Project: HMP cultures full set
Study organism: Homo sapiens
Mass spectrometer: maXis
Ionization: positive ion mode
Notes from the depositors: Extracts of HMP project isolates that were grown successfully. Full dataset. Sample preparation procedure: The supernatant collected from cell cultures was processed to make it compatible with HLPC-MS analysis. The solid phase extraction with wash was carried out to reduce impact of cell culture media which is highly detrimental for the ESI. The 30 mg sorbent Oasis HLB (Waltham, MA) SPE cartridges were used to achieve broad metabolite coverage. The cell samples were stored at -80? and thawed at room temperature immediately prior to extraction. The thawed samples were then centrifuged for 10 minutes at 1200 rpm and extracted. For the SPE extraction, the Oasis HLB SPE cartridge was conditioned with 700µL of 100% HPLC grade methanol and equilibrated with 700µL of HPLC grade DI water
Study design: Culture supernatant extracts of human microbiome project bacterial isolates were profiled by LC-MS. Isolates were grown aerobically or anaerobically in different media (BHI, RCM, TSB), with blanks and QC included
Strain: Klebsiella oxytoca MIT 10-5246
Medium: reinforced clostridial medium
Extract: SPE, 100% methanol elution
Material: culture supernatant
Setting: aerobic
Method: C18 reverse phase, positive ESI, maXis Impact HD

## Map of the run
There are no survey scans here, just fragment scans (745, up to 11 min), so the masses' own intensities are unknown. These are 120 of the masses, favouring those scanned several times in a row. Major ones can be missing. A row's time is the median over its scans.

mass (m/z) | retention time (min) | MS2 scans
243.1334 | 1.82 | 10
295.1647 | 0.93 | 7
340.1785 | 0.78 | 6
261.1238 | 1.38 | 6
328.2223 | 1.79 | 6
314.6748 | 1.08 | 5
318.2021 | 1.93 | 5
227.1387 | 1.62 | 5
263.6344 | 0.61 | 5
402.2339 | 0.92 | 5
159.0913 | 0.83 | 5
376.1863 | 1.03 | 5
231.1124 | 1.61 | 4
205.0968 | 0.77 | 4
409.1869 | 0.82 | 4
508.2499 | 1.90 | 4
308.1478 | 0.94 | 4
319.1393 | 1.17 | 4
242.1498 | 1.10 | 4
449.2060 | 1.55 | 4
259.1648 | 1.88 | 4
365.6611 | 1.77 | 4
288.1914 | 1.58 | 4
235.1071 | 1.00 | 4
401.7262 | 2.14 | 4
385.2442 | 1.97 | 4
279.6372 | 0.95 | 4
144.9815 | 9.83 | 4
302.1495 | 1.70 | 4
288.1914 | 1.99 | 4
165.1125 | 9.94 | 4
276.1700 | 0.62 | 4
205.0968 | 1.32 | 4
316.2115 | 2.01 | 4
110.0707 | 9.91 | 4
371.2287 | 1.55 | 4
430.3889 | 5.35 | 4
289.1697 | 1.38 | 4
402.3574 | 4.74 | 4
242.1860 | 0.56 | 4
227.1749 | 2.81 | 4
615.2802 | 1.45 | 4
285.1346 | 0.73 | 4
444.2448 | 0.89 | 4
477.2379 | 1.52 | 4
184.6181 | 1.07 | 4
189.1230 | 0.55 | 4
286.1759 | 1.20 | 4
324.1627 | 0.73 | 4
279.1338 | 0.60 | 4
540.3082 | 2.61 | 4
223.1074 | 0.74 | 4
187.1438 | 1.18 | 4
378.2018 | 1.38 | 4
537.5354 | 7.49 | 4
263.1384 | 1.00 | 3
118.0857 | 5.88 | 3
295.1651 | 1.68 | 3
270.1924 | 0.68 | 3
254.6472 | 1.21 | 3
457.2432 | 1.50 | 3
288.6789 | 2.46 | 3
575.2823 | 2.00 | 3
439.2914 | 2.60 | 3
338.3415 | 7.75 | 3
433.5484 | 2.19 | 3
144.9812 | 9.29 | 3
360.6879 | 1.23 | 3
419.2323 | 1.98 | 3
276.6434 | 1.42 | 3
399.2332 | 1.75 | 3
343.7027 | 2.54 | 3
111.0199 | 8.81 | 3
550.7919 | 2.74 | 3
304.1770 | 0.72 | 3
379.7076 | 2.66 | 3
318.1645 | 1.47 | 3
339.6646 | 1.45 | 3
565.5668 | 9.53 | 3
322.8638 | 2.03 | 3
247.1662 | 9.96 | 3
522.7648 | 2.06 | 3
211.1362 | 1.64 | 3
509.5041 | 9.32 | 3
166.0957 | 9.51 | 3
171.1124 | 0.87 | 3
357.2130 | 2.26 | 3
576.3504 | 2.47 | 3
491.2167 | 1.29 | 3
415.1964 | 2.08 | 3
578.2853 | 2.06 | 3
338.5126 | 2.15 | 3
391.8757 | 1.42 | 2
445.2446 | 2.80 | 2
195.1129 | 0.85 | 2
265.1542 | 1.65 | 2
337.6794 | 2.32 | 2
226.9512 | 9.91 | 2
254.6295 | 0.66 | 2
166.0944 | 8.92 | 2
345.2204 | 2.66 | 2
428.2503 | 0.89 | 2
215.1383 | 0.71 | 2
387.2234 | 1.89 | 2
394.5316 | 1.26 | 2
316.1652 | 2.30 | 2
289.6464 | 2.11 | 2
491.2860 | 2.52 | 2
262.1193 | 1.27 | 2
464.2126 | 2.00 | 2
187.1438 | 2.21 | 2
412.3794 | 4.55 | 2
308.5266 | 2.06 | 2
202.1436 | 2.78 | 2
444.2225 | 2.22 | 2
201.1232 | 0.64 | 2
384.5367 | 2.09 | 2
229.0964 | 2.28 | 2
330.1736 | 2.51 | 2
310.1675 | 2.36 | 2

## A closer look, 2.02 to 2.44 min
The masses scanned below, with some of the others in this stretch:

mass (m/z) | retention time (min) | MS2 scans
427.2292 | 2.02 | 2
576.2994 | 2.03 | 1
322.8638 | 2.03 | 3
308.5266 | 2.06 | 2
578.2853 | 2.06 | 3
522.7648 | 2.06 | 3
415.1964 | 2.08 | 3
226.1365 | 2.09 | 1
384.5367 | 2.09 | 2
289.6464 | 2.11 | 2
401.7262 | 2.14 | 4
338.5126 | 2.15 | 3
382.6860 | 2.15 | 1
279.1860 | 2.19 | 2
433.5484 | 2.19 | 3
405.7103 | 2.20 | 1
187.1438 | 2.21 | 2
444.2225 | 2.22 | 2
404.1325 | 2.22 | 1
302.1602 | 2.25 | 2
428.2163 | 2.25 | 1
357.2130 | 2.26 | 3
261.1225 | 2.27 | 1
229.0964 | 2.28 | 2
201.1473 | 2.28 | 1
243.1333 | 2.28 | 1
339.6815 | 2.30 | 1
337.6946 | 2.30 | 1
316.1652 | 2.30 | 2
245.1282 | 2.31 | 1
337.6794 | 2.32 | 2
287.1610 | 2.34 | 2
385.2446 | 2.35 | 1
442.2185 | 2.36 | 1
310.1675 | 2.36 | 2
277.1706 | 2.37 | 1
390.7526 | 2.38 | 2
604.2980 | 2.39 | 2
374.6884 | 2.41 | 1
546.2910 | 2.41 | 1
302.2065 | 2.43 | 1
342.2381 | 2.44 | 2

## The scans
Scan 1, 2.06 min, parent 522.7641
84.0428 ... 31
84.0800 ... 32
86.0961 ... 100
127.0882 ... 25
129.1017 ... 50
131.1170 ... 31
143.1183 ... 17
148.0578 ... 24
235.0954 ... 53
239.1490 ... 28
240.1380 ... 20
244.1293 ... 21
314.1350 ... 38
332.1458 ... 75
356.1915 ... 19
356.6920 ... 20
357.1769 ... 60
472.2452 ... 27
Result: Fragments with one fitting formula: 143.1183 C7H15N2O+, 86.0961 C5H12N+, 84.0800 C5H10N+. No confident formula. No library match.

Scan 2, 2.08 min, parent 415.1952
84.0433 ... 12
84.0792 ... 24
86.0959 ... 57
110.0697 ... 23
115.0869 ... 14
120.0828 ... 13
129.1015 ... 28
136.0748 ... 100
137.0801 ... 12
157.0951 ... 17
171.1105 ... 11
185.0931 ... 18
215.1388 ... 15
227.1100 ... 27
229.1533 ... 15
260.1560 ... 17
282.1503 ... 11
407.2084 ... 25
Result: Best ion formula, uncertain: C21H27N4O5+. This scan alone may not settle the call. Estimated probability 0.57.
Fragment ions: 84.0433: C4H6NO+; 86.0959: C5H12N+; 110.0697: C5H8N3+; 115.0869: C5H11N2O+; 136.0748: C8H10NO+; 185.0931: C11H11N3+•; 215.1388: C10H19N2O3+; 229.1533: C11H21N2O3+

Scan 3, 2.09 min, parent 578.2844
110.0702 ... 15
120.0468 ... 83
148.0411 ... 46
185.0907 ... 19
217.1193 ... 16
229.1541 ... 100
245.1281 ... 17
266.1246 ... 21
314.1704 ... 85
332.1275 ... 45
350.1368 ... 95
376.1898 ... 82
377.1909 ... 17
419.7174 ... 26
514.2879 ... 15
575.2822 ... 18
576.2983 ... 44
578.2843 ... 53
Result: Likely formula C24H43N5O9S ([M+H]+, ion C24H44N5O9S+). Estimated probability 0.84.
Fragment ions: 110.0702: C5H8N3+; 120.0468: C4H10NOS+; 185.0907: C8H13N2O3+; 217.1193: C9H17N2O4+; 229.1541: C11H21N2O3+; 245.1281: C14H17N2O2+; 314.1704: C14H24N3O5+; 332.1275: C13H22N3O5S+; 350.1368: C13H24N3O6S+; 376.1898: C16H30N3O5S+; 578.2843: C24H44N5O9S+ (precursor)
Structure candidates for C24H43N5O9S [M+H]+, most likely first: CC(C)CC(NC(=O)C1CCCN1C(=O)C(CCS(C)=O)NC(=O)C(NC(=O)C(N)C(C)O)C(C)O)C(=O)O (in silico) 7%; CCC(C)C(NC(=O)C1CCCN1C(=O)C(CCS(C)=O)NC(=O)C(NC(=O)C(N)C(C)O)C(C)O)C(=O)O (in silico) 3%; not listed 90%

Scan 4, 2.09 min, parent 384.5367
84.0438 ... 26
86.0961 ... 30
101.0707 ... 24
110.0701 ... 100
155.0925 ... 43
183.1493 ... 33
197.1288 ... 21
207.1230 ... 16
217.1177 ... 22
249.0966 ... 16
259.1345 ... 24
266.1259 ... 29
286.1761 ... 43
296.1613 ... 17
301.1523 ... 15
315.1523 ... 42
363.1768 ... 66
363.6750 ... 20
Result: Fragments with one fitting formula: 101.0707 C4H9N2O+, 86.0961 C5H12N+, 84.0438 C4H6NO+. No confident formula. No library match.

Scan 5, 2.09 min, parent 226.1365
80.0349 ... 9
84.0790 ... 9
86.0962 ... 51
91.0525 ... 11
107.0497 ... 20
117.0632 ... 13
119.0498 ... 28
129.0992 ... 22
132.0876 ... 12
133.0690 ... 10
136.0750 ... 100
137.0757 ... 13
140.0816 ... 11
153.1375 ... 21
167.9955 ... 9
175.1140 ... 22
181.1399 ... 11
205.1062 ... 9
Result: Fragments with one fitting formula: 86.0962 C5H12N+. No confident formula. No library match.

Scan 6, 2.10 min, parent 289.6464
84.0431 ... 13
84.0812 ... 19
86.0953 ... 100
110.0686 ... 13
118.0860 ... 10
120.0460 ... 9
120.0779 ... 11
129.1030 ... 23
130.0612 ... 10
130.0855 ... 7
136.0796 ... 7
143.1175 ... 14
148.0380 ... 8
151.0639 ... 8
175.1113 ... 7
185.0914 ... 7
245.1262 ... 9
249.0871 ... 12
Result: Fragments with one fitting formula: 86.0953 C5H12N+, 84.0812 C5H10N+. No confident formula. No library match.

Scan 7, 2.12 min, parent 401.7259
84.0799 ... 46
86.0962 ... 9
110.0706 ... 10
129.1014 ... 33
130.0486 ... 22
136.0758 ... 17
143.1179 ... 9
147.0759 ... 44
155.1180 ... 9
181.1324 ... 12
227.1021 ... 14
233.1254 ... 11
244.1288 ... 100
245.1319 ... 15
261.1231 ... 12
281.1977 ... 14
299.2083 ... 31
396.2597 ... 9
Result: Fragments with one fitting formula: 86.0962 C5H12N+, 84.0799 C5H10N+. No confident formula. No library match.

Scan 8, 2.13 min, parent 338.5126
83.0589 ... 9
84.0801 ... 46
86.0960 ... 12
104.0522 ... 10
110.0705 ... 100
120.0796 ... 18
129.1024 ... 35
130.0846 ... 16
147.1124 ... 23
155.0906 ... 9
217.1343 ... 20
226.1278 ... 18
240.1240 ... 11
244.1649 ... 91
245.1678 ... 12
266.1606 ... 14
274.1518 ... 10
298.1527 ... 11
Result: Fragments with one fitting formula: 86.0960 C5H12N+, 84.0801 C5H10N+. No confident formula. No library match.

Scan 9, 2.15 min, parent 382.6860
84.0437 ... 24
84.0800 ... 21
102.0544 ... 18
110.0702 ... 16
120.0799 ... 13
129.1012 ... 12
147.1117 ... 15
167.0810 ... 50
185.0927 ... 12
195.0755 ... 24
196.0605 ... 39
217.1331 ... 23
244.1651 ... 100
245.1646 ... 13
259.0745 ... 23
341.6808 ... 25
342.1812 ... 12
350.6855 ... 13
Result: Fragments with one fitting formula: 147.1117 C6H15N2O2+, 102.0544 C4H8NO2+, 84.0800 C5H10N+, 84.0437 C4H6NO+. No confident formula. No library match.

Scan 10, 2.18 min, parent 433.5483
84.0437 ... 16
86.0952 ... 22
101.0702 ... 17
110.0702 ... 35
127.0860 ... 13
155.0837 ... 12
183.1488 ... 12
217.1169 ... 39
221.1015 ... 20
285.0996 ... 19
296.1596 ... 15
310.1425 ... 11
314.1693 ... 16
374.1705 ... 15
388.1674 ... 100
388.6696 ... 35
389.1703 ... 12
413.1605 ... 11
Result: Fragments with one fitting formula: 101.0702 C4H9N2O+, 86.0952 C5H12N+, 84.0437 C4H6NO+. No confident formula. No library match.

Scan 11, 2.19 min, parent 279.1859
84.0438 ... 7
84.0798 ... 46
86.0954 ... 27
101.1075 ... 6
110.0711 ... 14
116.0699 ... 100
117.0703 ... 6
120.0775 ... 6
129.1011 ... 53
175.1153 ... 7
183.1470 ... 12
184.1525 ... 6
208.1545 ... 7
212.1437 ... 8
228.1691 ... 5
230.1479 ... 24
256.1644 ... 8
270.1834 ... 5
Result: Best ion formula, uncertain: C19H23N2+. This scan alone may not settle the call. Some main peaks are unassigned, so the spectrum may be mixed.

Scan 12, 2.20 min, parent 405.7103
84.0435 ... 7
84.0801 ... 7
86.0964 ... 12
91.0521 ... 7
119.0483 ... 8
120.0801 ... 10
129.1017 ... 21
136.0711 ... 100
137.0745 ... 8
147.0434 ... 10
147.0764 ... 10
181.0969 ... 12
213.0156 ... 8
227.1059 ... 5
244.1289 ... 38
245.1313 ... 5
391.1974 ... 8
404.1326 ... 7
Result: Fragments with one fitting formula: 86.0964 C5H12N+, 84.0801 C5H10N+. No confident formula. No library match.

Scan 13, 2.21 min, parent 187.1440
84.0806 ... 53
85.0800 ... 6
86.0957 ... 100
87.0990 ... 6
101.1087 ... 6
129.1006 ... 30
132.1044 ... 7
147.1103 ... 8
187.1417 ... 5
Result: Likely formula C9H18N2O2 ([M+H]+, ion C9H19N2O2+). This scan alone may not settle the call. Estimated probability 0.71.
Fragment ions: 84.0806: C5H10N+; 86.0957: C5H12N+; 187.1417: C9H19N2O2+ (precursor)

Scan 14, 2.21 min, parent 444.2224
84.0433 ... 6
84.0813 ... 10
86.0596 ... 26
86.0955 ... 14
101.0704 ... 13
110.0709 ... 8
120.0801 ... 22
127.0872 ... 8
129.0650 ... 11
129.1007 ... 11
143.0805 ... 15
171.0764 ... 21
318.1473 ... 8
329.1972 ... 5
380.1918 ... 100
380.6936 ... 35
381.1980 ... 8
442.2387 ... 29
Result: Fragments with one fitting formula: 129.0650 C5H9N2O2+, 127.0872 C6H11N2O+, 101.0704 C4H9N2O+, 86.0955 C5H12N+, 86.0596 C4H8NO+, 84.0813 C5H10N+. No confident formula. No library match.

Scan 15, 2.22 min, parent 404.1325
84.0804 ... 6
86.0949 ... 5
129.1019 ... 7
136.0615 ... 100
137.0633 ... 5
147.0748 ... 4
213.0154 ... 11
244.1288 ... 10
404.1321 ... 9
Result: Tentatively B-Factor, CCCCOP(=O)(O)OC1C(CO)OC(n2cnc3c(N)ncnc32)C1O or a related isomer (C14H22N5O7P, [M+H]+). Estimated probability 0.52. Class: Purine nucleotides.
Fragment ions: 84.0804: C5H10N+; 136.0615: C5H6N5+; 404.1321: C14H23N5O7P+ (precursor)
Structure candidates for C14H22N5O7P [M+H]+, most likely first: B-Factor, CCCCOP(=O)(O)OC1C(CO)OC(n2cnc3c(N)ncnc32)C1O 22%; CCCCOC1C(OP(=O)(O)O)C(CO)OC1n1cnc2c(N)ncnc21 (in silico) 8%; not listed 70%

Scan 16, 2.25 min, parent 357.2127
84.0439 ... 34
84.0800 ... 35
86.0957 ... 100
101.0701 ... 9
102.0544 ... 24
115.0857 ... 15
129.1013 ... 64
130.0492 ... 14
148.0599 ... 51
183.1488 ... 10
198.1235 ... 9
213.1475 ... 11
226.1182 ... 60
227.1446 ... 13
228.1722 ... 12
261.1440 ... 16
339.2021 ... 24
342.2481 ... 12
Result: Likely formula C16H28N4O5 ([M+H]+, ion C16H29N4O5+). Estimated probability 0.87.
Fragment ions: 84.0439: C4H6NO+; 84.0800: C5H10N+; 86.0957: C5H12N+; 101.0701: C4H9N2O+; 102.0544: C4H8NO2+; 115.0857: C5H11N2O+; 130.0492: C5H8NO3+; 148.0599: C5H10NO4+; 183.1488: C10H19N2O+; 198.1235: C9H16N3O2+; 213.1475: C12H21O3+; 226.1182: C10H16N3O3+; 261.1440: C11H21N2O5+; 339.2021: C16H27N4O4+

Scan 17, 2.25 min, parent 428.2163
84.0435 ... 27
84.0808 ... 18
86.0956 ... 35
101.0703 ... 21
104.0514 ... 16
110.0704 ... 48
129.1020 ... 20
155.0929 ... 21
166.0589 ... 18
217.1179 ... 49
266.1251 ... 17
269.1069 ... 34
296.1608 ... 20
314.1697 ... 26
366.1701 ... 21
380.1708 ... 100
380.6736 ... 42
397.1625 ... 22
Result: Fragments with one fitting formula: 101.0703 C4H9N2O+, 86.0956 C5H12N+, 84.0808 C5H10N+. No confident formula. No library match.

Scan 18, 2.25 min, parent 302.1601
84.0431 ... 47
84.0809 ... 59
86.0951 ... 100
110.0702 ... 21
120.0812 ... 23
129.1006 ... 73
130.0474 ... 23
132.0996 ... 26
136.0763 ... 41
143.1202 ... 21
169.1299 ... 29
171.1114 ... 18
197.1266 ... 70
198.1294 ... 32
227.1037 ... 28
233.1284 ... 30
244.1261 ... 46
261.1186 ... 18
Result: Fragments with one fitting formula: 136.0763 C8H10NO+, 86.0951 C5H12N+, 84.0809 C5H10N+. No confident formula. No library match.

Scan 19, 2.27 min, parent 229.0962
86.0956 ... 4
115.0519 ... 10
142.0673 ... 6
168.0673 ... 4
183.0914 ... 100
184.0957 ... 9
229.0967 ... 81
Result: [M+H]+ of C13H12N2O2; best candidate, uncertain: CC1=NC(C(=O)O)Cc2c1[nH]c1ccccc21. This scan alone may not settle the call. Estimated probability 0.66.
Fragment ions: 183.0914: C12H11N2+; 229.0967: C13H13N2O2+ (precursor)
Structure candidates for C13H12N2O2 [M+H]+, most likely first: CC1=NC(C(=O)O)Cc2c1[nH]c1ccccc21 66%; not listed 34%

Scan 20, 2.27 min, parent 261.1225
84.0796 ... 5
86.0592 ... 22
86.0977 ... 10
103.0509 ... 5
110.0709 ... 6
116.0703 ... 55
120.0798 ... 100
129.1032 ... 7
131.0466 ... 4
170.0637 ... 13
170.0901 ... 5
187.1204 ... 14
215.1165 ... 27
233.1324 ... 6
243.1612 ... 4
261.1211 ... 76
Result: [M+H]+ of C14H16N2O3; best candidate, uncertain: cyclo(Phe-4-Hyp), O=C1C(Cc2ccccc2)N=C(O)C2CC(O)CN12. Estimated probability 0.54. Class: Carboxylic acids and derivatives.
Fragment ions: 84.0796: C5H10N+; 86.0592: C4H8NO+; 103.0509: C3H7N2O2+; 116.0703: C5H10NO2+; 215.1165: C13H15N2O+; 261.1211: C14H17N2O3+ (precursor)
Structure candidates for C14H16N2O3 [M+H]+, most likely first: cyclo(Phe-4-Hyp), O=C1C(Cc2ccccc2)N=C(O)C2CC(O)CN12 54%; cyclo(-L-Phe-D-6-Hyp), O=C1C(Cc2ccccc2)N=C(O)C2(O)CCCN12 10%; O=C1NC(Cc2ccccc2)C(=O)N2CCC(O)C12 6%; 3S-hydroxylcyclo(S-Pro-S-Phe), O=C1NC(Cc2ccccc2)C(=O)N2C(O)CCC12 4%; not listed 26%

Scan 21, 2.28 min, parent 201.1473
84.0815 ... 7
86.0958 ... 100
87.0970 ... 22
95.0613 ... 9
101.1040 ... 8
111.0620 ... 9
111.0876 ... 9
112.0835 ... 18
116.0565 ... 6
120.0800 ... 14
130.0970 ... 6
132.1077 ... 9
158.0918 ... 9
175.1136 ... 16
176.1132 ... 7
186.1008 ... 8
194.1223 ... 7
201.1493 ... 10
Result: No confident formula. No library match.

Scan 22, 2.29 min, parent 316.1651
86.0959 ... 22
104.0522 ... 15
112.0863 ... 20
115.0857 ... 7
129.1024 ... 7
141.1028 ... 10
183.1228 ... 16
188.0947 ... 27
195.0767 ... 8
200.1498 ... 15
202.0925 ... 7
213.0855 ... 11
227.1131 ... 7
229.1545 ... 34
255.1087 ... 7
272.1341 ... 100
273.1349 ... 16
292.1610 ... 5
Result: Best ion formula, uncertain: C17H22N3O3+. Another ion of the same compound would help confirm this.

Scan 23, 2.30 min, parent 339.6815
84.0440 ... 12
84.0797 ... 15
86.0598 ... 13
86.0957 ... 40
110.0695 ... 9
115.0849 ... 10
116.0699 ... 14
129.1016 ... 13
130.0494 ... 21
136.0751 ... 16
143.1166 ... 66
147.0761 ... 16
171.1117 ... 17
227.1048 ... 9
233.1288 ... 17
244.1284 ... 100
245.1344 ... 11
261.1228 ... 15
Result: Fragments with one fitting formula: 130.0494 C5H8NO3+, 116.0699 C5H10NO2+, 86.0957 C5H12N+, 86.0598 C4H8NO+, 84.0797 C5H10N+, 84.0440 C4H6NO+. No confident formula. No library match.

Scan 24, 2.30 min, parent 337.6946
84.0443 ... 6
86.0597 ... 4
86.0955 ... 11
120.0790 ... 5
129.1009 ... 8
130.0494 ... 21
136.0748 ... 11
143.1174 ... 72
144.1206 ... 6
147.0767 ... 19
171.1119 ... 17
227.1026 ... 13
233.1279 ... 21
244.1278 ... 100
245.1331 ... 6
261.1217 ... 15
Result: Fragments with one fitting formula: 130.0494 C5H8NO3+, 86.0955 C5H12N+, 84.0443 C4H6NO+. No confident formula. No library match.

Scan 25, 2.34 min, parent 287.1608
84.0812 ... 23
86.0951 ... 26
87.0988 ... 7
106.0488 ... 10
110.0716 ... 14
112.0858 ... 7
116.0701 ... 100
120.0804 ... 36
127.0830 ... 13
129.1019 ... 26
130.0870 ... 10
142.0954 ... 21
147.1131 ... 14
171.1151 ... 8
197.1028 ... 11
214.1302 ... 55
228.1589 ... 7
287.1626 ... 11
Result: Best ion formula, uncertain: C13H23N2O5+. Estimated probability 0.70. Class: Carboxylic acids and derivatives.
Fragment ions: 84.0812: C5H10N+; 86.0951: C5H12N+; 106.0488: C3H8NO3+; 116.0701: C5H10NO2+; 130.0870: C6H12NO2+; 147.1131: C6H15N2O2+; 197.1028: C10H15NO3+•; 228.1589: C12H22NO3+; 287.1626: C13H23N2O5+ (precursor)
Structure candidates for C13H22N2O5 [M+H]+, most likely first: CC(C)(C)OC(=O)CC(N)C(=O)N1CCCC1C(=O)O 14%; CC(NC(=O)OC(C)(C)C)C(=O)N1CCCC1C(=O)O 5%; not listed 81%

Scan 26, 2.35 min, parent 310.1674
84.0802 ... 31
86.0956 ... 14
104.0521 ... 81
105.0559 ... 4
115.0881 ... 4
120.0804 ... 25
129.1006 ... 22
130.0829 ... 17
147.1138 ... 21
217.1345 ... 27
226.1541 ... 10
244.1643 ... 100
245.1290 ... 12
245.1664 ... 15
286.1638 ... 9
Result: Fragments with one fitting formula: 86.0956 C5H12N+, 84.0802 C5H10N+. Formula candidates: C13H28NO5S+, score 0.08. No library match.

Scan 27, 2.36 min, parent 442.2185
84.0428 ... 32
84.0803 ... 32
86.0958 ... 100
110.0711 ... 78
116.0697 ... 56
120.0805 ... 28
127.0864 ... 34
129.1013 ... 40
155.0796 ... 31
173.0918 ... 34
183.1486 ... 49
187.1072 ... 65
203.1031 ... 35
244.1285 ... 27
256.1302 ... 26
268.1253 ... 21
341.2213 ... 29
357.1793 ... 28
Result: Fragments with one fitting formula: 116.0697 C5H10NO2+, 86.0958 C5H12N+, 84.0803 C5H10N+. Formula candidates: C20H32N3O8+, score 0.12. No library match.

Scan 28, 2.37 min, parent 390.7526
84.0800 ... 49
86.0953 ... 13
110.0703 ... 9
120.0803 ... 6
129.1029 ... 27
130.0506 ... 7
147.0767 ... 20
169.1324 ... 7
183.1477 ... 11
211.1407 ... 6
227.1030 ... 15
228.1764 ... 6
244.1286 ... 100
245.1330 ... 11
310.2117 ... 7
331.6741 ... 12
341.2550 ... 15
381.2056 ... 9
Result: Fragments with one fitting formula: 86.0953 C5H12N+, 84.0800 C5H10N+. No confident formula. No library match.

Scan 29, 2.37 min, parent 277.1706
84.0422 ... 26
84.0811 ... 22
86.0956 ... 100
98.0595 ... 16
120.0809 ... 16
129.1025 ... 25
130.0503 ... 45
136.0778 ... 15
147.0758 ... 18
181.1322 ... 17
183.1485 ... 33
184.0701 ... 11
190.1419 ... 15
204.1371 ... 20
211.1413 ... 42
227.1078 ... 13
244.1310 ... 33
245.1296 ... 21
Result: Fragments with one fitting formula: 86.0956 C5H12N+, 84.0811 C5H10N+. No confident formula. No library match.

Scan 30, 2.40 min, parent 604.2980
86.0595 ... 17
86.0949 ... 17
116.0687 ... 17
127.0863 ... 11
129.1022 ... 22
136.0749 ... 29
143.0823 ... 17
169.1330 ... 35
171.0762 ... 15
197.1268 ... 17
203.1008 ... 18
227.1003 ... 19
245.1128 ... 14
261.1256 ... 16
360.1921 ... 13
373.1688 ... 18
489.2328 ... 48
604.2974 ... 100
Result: Tentatively beta-casochemotide-1, CC(C)C(NC(=O)C1CCCN1C(=O)C(N)Cc1ccc(O)cc1)C(=O)NC(CCC(=O)O)C(=O)N1CCCC1C(=O)O or a related isomer (C29H41N5O9, [M+H]+). Estimated probability 0.51. Class: Polypeptides.
Fragment ions: 86.0595: C4H8NO+; 86.0949: C5H12N+; 127.0863: C6H11N2O+; 136.0749: C8H10NO+; 143.0823: C6H11N2O2+; 169.1330: C9H17N2O+; 171.0762: C7H11N2O3+; 245.1128: C10H17N2O5+; 261.1256: C19H17O+; 373.1688: C15H25N4O7+; 489.2328: C24H33N4O7+; 604.2974: C29H42N5O9+ (precursor)

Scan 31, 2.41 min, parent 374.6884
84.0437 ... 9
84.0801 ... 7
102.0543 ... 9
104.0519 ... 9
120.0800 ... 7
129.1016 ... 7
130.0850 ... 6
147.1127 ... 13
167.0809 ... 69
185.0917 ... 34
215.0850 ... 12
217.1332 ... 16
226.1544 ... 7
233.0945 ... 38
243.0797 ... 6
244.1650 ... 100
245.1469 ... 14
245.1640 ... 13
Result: Fragments with one fitting formula: 102.0543 C4H8NO2+, 84.0801 C5H10N+, 84.0437 C4H6NO+. No confident formula. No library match.

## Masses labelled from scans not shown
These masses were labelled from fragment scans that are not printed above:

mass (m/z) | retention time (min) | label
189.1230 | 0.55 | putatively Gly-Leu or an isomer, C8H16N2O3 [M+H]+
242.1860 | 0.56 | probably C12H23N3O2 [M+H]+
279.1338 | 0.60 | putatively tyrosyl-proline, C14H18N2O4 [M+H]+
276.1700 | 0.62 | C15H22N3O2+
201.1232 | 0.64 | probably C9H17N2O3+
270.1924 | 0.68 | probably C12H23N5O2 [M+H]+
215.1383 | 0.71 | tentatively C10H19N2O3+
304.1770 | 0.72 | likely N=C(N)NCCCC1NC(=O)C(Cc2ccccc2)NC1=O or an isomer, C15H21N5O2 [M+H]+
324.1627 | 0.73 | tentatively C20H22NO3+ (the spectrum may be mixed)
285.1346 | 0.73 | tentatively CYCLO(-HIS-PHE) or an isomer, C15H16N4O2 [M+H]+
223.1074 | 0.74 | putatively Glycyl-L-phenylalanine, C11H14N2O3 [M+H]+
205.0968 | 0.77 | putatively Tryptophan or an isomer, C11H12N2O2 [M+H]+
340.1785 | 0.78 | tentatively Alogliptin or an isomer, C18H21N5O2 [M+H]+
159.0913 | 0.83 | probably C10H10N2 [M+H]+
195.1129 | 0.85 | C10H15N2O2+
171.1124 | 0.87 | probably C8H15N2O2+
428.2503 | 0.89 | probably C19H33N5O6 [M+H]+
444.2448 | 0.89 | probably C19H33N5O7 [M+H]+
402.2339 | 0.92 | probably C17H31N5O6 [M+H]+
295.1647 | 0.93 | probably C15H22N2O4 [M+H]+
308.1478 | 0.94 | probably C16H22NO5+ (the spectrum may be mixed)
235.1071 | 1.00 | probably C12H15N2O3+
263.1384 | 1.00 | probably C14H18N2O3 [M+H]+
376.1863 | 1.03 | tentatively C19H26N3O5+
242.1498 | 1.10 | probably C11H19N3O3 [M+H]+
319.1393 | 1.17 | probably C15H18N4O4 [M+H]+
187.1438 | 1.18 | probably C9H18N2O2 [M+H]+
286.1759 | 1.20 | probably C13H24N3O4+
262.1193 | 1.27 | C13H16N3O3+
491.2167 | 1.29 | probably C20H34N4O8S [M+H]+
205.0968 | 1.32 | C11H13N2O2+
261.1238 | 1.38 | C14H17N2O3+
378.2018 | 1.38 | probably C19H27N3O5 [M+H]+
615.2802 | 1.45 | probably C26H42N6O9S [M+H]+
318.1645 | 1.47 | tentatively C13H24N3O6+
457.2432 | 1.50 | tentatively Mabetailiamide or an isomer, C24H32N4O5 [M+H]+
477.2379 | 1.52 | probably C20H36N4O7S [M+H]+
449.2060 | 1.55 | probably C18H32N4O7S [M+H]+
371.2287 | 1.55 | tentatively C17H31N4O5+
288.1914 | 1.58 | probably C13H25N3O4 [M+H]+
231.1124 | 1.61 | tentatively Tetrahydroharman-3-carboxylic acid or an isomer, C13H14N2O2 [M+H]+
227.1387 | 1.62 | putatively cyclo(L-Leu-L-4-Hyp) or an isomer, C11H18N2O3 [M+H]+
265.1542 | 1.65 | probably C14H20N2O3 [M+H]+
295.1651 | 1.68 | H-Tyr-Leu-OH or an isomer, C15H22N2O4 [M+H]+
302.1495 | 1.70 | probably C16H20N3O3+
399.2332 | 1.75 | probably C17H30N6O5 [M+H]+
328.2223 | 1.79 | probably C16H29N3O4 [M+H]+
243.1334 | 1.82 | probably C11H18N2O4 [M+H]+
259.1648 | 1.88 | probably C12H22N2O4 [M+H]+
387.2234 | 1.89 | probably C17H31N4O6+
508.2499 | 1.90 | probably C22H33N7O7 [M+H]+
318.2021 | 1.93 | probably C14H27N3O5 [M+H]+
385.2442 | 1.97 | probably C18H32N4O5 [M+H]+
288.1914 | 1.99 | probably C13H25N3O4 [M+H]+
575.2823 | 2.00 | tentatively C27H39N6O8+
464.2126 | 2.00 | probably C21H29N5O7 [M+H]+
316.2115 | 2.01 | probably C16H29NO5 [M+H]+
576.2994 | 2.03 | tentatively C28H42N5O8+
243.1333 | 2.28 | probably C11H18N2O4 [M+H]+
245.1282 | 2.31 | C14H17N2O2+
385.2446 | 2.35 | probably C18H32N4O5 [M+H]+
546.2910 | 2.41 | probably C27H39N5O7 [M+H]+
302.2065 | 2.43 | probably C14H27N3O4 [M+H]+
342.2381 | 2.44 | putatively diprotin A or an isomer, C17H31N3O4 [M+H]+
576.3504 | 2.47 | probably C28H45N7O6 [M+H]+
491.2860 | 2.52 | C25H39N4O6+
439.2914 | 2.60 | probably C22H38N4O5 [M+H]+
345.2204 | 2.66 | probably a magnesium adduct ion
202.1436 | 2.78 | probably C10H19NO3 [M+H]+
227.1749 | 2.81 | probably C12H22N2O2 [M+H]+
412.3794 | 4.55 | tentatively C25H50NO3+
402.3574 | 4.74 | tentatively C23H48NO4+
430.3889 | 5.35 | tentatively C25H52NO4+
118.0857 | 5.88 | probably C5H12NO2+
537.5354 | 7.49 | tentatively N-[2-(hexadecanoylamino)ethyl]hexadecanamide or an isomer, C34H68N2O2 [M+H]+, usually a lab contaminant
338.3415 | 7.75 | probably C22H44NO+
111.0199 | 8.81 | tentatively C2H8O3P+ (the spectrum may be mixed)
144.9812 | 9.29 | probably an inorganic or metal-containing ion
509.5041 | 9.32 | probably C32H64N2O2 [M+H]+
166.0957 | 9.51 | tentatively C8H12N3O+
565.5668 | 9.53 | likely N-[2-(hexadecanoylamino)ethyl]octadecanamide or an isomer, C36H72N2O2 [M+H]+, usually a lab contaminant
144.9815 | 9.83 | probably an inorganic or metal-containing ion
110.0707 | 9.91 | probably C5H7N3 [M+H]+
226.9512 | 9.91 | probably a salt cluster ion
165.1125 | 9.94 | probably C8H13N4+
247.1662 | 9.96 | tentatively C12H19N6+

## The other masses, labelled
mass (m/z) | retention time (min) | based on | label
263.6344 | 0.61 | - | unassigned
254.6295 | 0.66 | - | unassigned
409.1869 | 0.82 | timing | probably [2M+H]+ of the molecule that gives 205.0968 (putatively Tryptophan or an isomer)
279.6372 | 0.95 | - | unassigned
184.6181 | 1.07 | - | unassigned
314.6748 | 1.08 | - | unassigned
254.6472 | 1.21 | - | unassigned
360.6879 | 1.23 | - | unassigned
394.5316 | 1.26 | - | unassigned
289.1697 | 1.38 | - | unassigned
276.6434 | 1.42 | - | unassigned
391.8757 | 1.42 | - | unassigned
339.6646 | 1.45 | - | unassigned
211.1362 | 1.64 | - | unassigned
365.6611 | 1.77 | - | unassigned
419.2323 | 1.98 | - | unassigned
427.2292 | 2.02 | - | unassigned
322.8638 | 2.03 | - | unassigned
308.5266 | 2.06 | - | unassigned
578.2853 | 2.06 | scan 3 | probably C24H43N5O9S [M+H]+
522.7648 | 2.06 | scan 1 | unassigned
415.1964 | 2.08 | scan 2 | tentatively C21H27N4O5+
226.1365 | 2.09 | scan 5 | unassigned
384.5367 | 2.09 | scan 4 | unassigned
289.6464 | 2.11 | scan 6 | unassigned
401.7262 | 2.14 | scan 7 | unassigned
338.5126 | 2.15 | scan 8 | unassigned
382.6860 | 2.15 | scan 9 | unassigned
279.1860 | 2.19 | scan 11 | tentatively C19H23N2+ (the spectrum may be mixed)
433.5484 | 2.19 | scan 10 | unassigned
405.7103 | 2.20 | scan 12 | unassigned
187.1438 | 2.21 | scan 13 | probably C9H18N2O2 [M+H]+
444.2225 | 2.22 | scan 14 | unassigned
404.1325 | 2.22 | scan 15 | tentatively B-Factor or an isomer, C14H22N5O7P [M+H]+
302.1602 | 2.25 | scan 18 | unassigned
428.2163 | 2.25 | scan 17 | unassigned
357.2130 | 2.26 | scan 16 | probably C16H28N4O5 [M+H]+
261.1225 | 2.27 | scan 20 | tentatively cyclo(Phe-4-Hyp), C14H16N2O3 [M+H]+
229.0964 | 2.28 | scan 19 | tentatively CC1=NC(C(=O)O)Cc2c1[nH]c1ccccc21, C13H12N2O2 [M+H]+
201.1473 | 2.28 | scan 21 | unassigned
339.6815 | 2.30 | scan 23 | unassigned
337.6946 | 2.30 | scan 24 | unassigned
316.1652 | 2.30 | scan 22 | tentatively C17H22N3O3+
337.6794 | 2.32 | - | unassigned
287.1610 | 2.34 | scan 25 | tentatively C13H23N2O5+
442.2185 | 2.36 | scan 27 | unassigned
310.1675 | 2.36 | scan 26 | unassigned
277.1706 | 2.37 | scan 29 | unassigned
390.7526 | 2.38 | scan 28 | unassigned
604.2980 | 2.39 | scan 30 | tentatively beta-casochemotide-1 or an isomer, C29H41N5O9 [M+H]+
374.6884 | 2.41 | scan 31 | unassigned
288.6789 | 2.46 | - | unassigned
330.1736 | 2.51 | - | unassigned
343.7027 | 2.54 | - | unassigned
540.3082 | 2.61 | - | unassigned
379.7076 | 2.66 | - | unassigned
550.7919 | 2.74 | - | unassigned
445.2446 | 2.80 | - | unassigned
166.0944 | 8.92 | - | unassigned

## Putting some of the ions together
- At 0.77 min, 2 masses probably come from one molecule, putatively Tryptophan or an isomer (C11H12N2O2): 205.0968 [M+H]+ and 409.1869 [2M+H]+.